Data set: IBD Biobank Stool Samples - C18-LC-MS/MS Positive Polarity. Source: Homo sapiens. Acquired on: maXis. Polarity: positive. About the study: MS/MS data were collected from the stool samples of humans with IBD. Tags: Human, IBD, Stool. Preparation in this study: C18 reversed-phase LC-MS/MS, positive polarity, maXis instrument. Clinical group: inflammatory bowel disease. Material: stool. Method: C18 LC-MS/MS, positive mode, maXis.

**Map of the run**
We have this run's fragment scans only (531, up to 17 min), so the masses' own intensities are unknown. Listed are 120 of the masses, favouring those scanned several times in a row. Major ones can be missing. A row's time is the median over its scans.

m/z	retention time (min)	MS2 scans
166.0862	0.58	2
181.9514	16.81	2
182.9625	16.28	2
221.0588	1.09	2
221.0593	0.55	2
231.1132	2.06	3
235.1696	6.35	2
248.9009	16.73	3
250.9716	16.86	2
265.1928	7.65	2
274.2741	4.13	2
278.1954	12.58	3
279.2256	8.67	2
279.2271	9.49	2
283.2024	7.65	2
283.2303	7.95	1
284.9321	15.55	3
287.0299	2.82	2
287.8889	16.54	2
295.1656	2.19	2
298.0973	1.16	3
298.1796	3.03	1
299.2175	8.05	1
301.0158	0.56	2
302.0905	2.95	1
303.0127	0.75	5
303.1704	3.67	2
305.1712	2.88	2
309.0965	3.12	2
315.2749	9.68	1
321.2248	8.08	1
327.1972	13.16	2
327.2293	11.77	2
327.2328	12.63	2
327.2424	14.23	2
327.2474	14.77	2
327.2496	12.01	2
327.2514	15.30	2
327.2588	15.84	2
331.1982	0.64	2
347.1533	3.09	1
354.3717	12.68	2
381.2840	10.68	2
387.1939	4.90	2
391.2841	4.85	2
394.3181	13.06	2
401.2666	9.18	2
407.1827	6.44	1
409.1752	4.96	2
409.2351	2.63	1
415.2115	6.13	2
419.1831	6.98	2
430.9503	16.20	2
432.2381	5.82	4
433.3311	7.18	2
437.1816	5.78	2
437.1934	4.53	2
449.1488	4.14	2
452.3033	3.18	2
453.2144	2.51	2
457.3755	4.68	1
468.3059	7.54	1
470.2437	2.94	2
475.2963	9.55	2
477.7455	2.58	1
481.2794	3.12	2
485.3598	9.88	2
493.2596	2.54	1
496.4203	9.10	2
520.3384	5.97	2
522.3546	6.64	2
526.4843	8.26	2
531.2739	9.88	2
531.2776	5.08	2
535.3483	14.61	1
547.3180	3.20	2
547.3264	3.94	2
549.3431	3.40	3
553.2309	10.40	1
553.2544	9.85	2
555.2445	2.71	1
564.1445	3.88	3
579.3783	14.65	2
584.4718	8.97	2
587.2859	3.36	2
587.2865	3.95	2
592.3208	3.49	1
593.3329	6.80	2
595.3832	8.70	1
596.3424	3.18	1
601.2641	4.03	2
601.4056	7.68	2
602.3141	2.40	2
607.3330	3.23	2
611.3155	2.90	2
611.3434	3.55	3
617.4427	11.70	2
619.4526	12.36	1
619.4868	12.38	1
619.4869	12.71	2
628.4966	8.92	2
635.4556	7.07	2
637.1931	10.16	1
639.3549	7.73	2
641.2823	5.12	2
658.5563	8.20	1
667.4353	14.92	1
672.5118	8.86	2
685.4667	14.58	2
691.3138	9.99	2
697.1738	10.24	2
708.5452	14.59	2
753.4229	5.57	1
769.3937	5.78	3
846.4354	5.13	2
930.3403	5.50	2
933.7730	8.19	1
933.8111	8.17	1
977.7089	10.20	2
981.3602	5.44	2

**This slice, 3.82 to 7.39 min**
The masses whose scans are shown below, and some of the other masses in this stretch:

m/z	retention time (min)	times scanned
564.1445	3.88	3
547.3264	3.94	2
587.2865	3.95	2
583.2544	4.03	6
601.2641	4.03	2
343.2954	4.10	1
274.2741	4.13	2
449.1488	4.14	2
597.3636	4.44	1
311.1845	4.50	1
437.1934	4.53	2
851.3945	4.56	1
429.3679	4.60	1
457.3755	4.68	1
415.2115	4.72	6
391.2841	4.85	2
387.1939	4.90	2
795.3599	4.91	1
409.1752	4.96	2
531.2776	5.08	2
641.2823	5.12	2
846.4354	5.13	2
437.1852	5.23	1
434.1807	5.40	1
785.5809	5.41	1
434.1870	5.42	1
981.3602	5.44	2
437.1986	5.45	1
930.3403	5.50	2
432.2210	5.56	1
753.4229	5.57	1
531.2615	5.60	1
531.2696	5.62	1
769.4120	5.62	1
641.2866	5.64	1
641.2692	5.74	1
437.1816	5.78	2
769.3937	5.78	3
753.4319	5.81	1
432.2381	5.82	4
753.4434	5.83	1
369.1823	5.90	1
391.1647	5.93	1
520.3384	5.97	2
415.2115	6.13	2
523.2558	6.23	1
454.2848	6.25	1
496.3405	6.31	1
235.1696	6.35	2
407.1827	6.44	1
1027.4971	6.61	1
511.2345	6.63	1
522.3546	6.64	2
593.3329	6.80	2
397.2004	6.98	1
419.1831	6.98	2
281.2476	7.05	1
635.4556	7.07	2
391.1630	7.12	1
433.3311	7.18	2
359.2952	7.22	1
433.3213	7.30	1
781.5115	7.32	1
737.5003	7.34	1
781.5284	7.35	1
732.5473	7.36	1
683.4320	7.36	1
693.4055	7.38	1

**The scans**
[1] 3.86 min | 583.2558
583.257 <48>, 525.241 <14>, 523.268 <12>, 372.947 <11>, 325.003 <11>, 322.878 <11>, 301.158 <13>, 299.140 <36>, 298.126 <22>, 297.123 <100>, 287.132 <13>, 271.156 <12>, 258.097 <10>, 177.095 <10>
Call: Tentative composition C33H35N4O6+.
Assigned peaks:
- m/z 583.257 C33H35N4O6+ precursor
- m/z 301.158 C22H21O+
- m/z 297.123 C17H17N2O3+
- m/z 287.132 C11H19N4O5+
- m/z 258.097 C11H16NO6+

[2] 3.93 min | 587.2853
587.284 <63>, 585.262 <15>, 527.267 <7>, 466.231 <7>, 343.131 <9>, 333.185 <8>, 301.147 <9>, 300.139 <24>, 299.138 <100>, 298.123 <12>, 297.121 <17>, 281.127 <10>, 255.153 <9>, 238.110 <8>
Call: Tentative composition C33H39N4O6+. Class: Tetrapyrroles and derivatives.
Possible structures for C33H38N4O6 [M+H]+ (probability):
- CC=C1C(=Cc2[nH]c(C=c3[nH]c(=CC4=NC(=O)C(CC)=C4C)c(C)c3CCC(=O)O)c(CCC(=O)O)c2C)N=C(O)C1C, p=0.21
- C=Cc1c(CC2=NC(=O)C(CCC(=O)O)=C2C)[nH]c(Cc2[nH]c(CC3=NC(=O)C(CCC(=O)O)=C3C)c(C)c2CC)c1C, p=0.06
- none of these, p=0.73
Assigned peaks:
- m/z 587.284 C33H39N4O6+ precursor
- m/z 527.267 C31H35N4O4+ (C2H4O2 lost)
- m/z 466.231 C26H32N3O5+
- m/z 343.131 C23H19O3+
- m/z 333.185 C23H25O2+
- m/z 301.147 C12H21N4O5+
- m/z 299.138 C17H19N2O3+
- m/z 298.123 C21H16NO+
- m/z 297.121 C17H17N2O3+
- m/z 281.127 C17H17N2O2+
- m/z 255.153 C9H23N2O6+

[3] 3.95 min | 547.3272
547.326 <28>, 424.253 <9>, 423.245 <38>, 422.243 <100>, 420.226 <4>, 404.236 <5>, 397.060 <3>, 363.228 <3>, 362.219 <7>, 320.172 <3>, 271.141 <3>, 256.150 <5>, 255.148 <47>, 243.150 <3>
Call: Likely formula C32H42N4O4 ([M+H]+, ion C32H43N4O4+). Class: Tetrapyrroles and derivatives.
Assigned peaks:
- m/z 422.243 C25H32N3O3+
- m/z 404.236 C30H30N+
- m/z 255.148 C16H19N2O+

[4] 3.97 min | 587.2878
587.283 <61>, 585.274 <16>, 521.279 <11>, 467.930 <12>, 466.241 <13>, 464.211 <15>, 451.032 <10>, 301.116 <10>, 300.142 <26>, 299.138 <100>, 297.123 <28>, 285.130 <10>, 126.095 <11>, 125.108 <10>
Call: Tentative composition C33H39N4O6+. This scan alone may not settle the call.
Possible structures for C33H38N4O6 [M+H]+ (probability):
- CC=C1C(=Cc2[nH]c(C=c3[nH]c(=CC4=NC(=O)C(CC)=C4C)c(C)c3CCC(=O)O)c(CCC(=O)O)c2C)N=C(O)C1C, p=0.15
- C=Cc1c(CC2=NC(=O)C(CCC(=O)O)=C2C)[nH]c(Cc2[nH]c(CC3=NC(=O)C(CCC(=O)O)=C3C)c(C)c2CC)c1C, p=0.04
- none of these, p=0.81
Assigned peaks:
- m/z 587.283 C33H39N4O6+ precursor
- m/z 464.211 C30H28N2O3+•
- m/z 301.116 C16H17N2O4+
- m/z 299.138 C17H19N2O3+
- m/z 297.123 C17H17N2O3+
- m/z 125.108 C7H13N2+

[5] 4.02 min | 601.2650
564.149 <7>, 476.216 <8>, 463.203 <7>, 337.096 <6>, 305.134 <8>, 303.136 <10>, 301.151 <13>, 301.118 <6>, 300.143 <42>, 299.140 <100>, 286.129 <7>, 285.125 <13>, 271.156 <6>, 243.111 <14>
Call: Tentative composition C33H37N4O7+. Class: Tetrapyrroles and derivatives.
Assigned peaks:
- m/z 476.216 C27H30N3O5+
- m/z 463.203 C30H27N2O3+
- m/z 337.096 C22H13N2O2+
- m/z 305.134 C12H21N2O7+
- m/z 303.136 C21H19O2+
- m/z 301.151 C12H21N4O5+
- m/z 301.118 C16H17N2O4+
- m/z 299.140 C17H19N2O3+
- m/z 286.129 C13H20NO6+
- m/z 243.111 C14H15N2O2+

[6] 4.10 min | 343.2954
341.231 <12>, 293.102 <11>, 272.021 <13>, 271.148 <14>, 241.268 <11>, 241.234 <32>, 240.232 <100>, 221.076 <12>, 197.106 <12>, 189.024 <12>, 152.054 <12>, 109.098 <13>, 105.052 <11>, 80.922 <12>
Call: Tentative composition C19H39N2O3+. Much of the strong signal is not assigned to this ion.

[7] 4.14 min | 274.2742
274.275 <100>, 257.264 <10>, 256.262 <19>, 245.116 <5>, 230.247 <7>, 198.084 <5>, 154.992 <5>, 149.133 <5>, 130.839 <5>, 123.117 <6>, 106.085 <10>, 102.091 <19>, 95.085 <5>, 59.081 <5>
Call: Tentative composition C16H36NO2+.

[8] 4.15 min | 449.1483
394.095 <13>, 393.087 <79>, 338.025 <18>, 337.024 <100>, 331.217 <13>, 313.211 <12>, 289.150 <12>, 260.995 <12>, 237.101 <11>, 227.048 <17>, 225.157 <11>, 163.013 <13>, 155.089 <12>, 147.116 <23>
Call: Mass differences fit C4H8 to 393.087. By mass alone: 147.116 C11H15+.

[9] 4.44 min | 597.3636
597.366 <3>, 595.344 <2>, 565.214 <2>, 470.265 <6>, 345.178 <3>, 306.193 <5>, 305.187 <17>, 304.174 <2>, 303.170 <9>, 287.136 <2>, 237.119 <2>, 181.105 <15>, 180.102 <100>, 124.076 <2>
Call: [M+H]+ of C33H48N4O6; best candidate, uncertain: Stercobilinogen, CCC1C(=O)NC(Cc2[nH]c(Cc3[nH]c(CC4NC(=O)C(C)C4CC)c(C)c3CCC(=O)O)c(CCC(=O)O)c2C)C1C. Class: Tetrapyrroles and derivatives.
Possible structures for C33H48N4O6 [M+H]+ (probability):
- Stercobilinogen, CCC1C(=O)NC(Cc2[nH]c(Cc3[nH]c(CC4NC(=O)C(C)C4CC)c(C)c3CCC(=O)O)c(CCC(=O)O)c2C)C1C, p=0.69
- none of these, p=0.31
Assigned peaks:
- m/z 597.366 C33H49N4O6+ precursor
- m/z 303.170 C17H23N2O3+
- m/z 180.102 C10H14NO2+

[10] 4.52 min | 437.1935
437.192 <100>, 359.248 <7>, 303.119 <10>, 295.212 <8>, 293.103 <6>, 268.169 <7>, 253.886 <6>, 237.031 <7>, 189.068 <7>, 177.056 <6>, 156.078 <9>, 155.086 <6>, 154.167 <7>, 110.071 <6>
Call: Ion formula C24H30NaO6+; adduct and structure open. Another ion of the same compound would help confirm this.

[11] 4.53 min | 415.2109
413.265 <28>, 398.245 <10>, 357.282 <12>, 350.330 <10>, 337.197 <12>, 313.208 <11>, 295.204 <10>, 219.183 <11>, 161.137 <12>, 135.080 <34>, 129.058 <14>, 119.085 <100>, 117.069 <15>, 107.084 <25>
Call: Ion formula C24H31O6+; adduct and structure open.
Possible structures (probability):
- COCC(Cc1ccc(OC)c(OC)c1)C(COC)Cc1cc(OC)c2c(c1)OCO2 as [M+H-H2O]+, p=0.23
- Dimethyldibenzylidene sorbitol, Cc1ccc(C2OC3COC(c4ccc(C)c(C)c4)OC3C(C(O)CO)O2)cc1C as [M+H]+, p=0.05
- none of these, p=0.72
Assigned peaks:
- m/z 295.204 C21H27O+
- m/z 135.080 C9H11O+
- m/z 119.085 C9H11+
- m/z 117.069 C9H9+

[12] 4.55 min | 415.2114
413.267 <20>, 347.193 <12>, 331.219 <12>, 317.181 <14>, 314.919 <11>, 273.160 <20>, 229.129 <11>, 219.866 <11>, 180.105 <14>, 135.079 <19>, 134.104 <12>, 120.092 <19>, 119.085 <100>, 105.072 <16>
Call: Ion formula C24H31O6+; adduct and structure open. This scan alone may not settle the call. Much of the strong signal is not assigned to this ion.

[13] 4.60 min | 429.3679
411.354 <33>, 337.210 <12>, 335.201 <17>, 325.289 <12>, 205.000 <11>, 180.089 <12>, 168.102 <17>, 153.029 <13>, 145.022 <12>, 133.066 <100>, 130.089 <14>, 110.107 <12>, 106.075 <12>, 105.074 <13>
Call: Ion formula C24H49N2O4+; adduct and structure open. This scan alone may not settle the call. Much of the strong signal is not assigned to this ion.

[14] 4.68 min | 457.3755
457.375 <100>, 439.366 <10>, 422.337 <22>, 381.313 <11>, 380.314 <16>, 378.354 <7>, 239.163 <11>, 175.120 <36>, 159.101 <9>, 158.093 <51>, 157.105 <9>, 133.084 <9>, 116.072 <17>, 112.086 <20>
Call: Tentative composition C24H49N4O4+. Class: Carboxylic acids and derivatives.
Assigned peaks:
- m/z 457.375 C24H49N4O4+ precursor
- m/z 439.366 C24H47N4O3+ (H2O lost)
- m/z 422.337 C24H44N3O3+ (H2O + NH3 lost)
- m/z 381.313 C22H41N2O3+ (C2H8N2O lost)
- m/z 380.314 C23H42NO3+ (CH7N3O lost)
- m/z 239.163 C14H23O3+
- m/z 159.101 C8H15O3+
- m/z 158.093 C6H12N3O2+
- m/z 112.086 C5H10N3+

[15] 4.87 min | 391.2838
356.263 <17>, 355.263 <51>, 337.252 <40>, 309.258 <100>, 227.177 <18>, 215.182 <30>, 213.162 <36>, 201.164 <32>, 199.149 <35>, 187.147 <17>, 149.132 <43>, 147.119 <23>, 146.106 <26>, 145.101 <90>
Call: Neutral formula C24H38O4 ([M+H]+); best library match 12-Ketolithocholic acid, SMILES CC(CCC(=O)O)C1CCC2C3CCC4CC(O)CCC4(C)C3CC(=O)C12C.
Assigned peaks:
- m/z 355.263 C24H35O2+ (2 H2O lost)
- m/z 337.252 C24H33O+ (3 H2O lost)
- m/z 309.258 C23H33+
- m/z 213.162 C16H21+
- m/z 201.164 C15H21+
- m/z 187.147 C14H19+
- m/z 149.132 C11H17+
- m/z 145.101 C11H13+

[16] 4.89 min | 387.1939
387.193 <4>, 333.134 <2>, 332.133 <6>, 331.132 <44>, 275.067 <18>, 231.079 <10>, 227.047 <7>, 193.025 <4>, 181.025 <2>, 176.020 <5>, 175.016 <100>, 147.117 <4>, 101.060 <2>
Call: Tentative composition C19H32O6P+.
Possible structures for C19H31O6P [M+H]+ (probability):
- CC(C)(C)c1ccc(OP2(=O)OCC(CO)(CO)CO2)c(C(C)(C)C)c1 (in silico), p=0.18
- none of these, p=0.82
Assigned peaks:
- m/z 387.193 C19H32O6P+ precursor
- m/z 331.132 C15H24O6P+ (C4H8 lost)
- m/z 275.067 C11H16O6P+
- m/z 231.079 C10H16O4P+
- m/z 227.047 C10H12O4P+
- m/z 175.016 C6H8O4P+

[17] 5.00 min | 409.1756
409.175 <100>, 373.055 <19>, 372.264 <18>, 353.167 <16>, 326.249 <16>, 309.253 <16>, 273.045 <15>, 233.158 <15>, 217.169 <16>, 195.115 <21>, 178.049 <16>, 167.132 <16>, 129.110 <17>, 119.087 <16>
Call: Tentative composition C23H25N2O5+.

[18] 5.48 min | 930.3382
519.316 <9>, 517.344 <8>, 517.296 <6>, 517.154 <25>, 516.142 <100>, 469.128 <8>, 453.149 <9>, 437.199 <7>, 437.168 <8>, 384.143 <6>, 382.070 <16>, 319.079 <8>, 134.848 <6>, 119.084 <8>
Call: Not annotated.

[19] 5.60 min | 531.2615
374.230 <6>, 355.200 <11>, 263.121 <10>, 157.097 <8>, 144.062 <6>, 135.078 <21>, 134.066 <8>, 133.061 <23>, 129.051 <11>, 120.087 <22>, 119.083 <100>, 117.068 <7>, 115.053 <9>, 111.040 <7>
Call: Unassigned.

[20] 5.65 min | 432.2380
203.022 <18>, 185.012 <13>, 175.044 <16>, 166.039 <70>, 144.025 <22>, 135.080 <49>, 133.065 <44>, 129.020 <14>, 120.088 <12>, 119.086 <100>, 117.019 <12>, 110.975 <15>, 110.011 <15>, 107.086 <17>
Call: Tentative composition C24H34NO6+.

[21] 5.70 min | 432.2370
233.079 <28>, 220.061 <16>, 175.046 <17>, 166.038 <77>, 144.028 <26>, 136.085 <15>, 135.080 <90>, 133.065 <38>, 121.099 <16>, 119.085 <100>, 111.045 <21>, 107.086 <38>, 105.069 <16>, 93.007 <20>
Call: Tentative composition C24H34NO6+.
Assigned peaks:
- m/z 233.079 C13H13O4+
- m/z 220.061 C11H10NO4+
- m/z 144.028 C5H6NO4+
- m/z 135.080 C9H11O+
- m/z 133.065 C9H9O+
- m/z 119.085 C9H11+
- m/z 111.045 C6H7O2+
- m/z 107.086 C8H11+
- m/z 105.069 C8H9+

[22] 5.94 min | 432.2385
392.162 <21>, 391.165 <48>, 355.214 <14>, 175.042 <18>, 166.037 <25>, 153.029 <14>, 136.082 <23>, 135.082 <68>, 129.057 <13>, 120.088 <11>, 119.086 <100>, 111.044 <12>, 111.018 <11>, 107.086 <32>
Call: Tentative composition C24H34NO6+.

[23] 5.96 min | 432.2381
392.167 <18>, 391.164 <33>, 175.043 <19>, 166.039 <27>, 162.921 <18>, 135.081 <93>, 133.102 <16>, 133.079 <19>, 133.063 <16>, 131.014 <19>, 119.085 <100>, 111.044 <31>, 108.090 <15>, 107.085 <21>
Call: Tentative composition C24H34NO6+.

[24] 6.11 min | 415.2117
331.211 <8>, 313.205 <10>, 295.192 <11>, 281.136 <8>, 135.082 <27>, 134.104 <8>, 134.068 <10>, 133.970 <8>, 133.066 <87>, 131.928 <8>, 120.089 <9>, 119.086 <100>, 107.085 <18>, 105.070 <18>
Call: Ion formula C24H31O6+; adduct and structure open. This scan alone may not settle the call.

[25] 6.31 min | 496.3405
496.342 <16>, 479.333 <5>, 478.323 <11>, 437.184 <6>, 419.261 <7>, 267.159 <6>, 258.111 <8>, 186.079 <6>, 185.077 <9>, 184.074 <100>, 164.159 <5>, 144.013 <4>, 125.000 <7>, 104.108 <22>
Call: Ion formula C24H51NO7P+; adduct and structure open. Class: Glycerophospholipids.
Assigned peaks:
- m/z 496.342 C24H51NO7P+ precursor
- m/z 267.159 C15H23O4+
- m/z 184.074 C5H15NO4P+
- m/z 125.000 C2H6O4P+

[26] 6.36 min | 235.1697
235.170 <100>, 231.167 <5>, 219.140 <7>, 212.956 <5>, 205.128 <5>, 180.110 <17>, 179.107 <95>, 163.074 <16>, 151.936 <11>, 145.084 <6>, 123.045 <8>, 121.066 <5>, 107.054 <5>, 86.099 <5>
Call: Likely formula C15H22O2 ([M+H]+, ion C15H23O2+).
Assigned peaks:
- m/z 235.170 C15H23O2+ precursor
- m/z 179.107 C11H15O2+ (C4H8 lost)
- m/z 163.074 C10H11O2+ (C5H12 lost)
- m/z 123.045 C7H7O2+

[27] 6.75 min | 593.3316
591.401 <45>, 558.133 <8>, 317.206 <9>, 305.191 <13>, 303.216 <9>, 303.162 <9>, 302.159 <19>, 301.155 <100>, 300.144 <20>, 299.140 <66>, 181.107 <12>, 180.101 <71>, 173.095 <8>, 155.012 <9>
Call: Likely formula C33H44N4O6 ([M+H]+, ion C33H45N4O6+). Class: Tetrapyrroles and derivatives.
Assigned peaks:
- m/z 317.206 C15H29N2O5+
- m/z 305.191 C22H25O+
- m/z 301.155 C17H21N2O3+
- m/z 180.101 C10H14NO2+
- m/z 173.095 C12H13O+

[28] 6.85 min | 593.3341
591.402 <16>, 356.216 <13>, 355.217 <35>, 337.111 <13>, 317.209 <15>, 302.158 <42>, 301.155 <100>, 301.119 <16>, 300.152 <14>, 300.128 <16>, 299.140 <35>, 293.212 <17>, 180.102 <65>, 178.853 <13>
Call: Tentative composition C33H45N4O6+. This scan alone may not settle the call.
Possible structures for C33H44N4O6 [M+H]+ (probability):
- Urobilinogen, CCC1=C(C)C(Cc2[nH]c(Cc3[nH]c(CC4NC(=O)C(C)=C4CC)c(C)c3CCC(=O)O)c(CCC(=O)O)c2C)NC1=O, p=0.26
- CCC1=C(C)C(Cc2[nH]c(Cc3[nH]c(C=C4NC(O)C(C)C4CC)c(C)c3CCC(=O)O)c(CCC(=O)O)c2C)=NC1=O, p=0.03
- CCC1=C(C)C(Cc2[nH]c(Cc3[nH]c(C=C4NC(=O)C(C)C4CC)c(C)c3CCC(O)O)c(CCC(=O)O)c2C)=NC1=O, p=0.03
- none of these, p=0.68
Assigned peaks:
- m/z 356.216 C17H30N3O5+
- m/z 355.217 C25H27N2+
- m/z 337.111 C14H17N4O6+
- m/z 317.209 C20H29O3+
- m/z 301.155 C17H21N2O3+
- m/z 301.119 C16H17N2O4+
- m/z 300.152 C22H20O+•
- m/z 293.212 C21H27N+•
- m/z 180.102 C10H14NO2+

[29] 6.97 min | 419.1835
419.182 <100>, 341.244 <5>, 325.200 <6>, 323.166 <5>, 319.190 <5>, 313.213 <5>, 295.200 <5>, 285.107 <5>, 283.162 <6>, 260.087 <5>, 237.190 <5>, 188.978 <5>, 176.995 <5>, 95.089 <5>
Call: Tentative composition C24H28NaO5+. Another ion of the same compound would help confirm this.

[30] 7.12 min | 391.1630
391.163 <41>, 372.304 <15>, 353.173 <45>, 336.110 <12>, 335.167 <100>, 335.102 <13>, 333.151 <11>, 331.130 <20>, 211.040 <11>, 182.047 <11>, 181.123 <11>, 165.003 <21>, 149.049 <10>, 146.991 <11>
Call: Mass differences fit C4H8 to 335.102.

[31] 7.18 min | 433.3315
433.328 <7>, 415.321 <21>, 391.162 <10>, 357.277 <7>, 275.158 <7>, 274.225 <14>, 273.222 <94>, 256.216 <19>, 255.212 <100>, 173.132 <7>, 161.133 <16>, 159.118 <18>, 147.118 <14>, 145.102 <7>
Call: Ion formula C27H45O4+; adduct and structure open. This scan alone may not settle the call.

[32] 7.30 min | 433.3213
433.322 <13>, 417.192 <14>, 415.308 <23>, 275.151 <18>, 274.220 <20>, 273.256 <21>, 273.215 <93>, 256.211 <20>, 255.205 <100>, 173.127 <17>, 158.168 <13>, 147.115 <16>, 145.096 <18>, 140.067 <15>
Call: Mass differences fit H2O to 415.308. By mass alone: 145.096 C6H13N2O2+.

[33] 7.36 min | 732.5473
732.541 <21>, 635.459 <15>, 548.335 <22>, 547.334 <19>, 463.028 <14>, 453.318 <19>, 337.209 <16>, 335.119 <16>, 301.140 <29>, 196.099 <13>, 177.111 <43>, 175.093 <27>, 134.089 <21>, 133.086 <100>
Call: Likely formula C36H74O13 ([M+NH4]+, ion C36H78NO13+).

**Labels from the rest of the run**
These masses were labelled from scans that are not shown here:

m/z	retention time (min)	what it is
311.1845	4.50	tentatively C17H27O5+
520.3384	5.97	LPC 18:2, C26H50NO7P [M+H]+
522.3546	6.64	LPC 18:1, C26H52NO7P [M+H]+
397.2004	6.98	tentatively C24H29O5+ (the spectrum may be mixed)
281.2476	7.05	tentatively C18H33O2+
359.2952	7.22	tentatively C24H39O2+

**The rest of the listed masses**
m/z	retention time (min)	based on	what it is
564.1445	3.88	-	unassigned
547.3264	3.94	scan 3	probably C32H42N4O4 [M+H]+
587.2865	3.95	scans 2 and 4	tentatively C33H39N4O6+
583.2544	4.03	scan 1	tentatively C33H35N4O6+
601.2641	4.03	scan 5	tentatively C33H37N4O7+
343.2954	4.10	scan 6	tentatively C19H39N2O3+ (the spectrum may be mixed)
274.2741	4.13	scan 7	tentatively C16H36NO2+
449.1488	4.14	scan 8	unassigned
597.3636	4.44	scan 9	tentatively Stercobilinogen, C33H48N4O6 [M+H]+
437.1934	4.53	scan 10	probably C24H30NaO6+
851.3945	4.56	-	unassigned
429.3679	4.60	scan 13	probably C24H49N2O4+ (the spectrum may be mixed)
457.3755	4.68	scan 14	tentatively C24H49N4O4+
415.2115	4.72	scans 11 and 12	C24H31O6+
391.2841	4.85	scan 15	putatively 12-Ketolithocholic acid, C24H38O4 [M+H]+
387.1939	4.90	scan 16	tentatively C19H32O6P+
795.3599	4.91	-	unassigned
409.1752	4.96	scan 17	tentatively C23H25N2O5+
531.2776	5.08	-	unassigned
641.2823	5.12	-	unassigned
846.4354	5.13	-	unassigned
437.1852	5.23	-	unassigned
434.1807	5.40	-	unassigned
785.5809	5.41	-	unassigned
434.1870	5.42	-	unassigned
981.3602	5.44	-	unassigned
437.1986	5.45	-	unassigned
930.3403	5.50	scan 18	unassigned
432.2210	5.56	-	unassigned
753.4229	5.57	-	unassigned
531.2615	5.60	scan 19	unassigned
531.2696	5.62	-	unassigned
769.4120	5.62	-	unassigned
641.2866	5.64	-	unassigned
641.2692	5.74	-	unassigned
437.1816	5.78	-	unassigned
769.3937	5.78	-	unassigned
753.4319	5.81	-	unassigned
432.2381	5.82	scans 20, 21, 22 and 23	tentatively C24H34NO6+
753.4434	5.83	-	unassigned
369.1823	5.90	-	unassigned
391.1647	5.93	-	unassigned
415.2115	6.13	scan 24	probably C24H31O6+
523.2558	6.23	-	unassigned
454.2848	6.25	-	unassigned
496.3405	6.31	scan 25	C24H51NO7P+
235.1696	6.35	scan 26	probably C15H22O2 [M+H]+
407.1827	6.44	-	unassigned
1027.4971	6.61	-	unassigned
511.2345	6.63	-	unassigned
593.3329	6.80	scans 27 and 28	probably C33H44N4O6 [M+H]+
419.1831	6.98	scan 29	tentatively C24H28NaO5+
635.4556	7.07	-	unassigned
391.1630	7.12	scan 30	unassigned
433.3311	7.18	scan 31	probably C27H45O4+
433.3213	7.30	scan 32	unassigned
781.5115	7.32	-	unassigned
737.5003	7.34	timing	probably [M+Na]+ of the molecule that gives 732.5473 (C36H74O13)
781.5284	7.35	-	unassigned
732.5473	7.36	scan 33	probably C36H74O13 [M+NH4]+
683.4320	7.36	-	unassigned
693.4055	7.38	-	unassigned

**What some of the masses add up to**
- At 7.36 min, 2 masses probably come from one molecule, C36H74O13: 732.5473 [M+NH4]+ and 737.5003 [M+Na]+.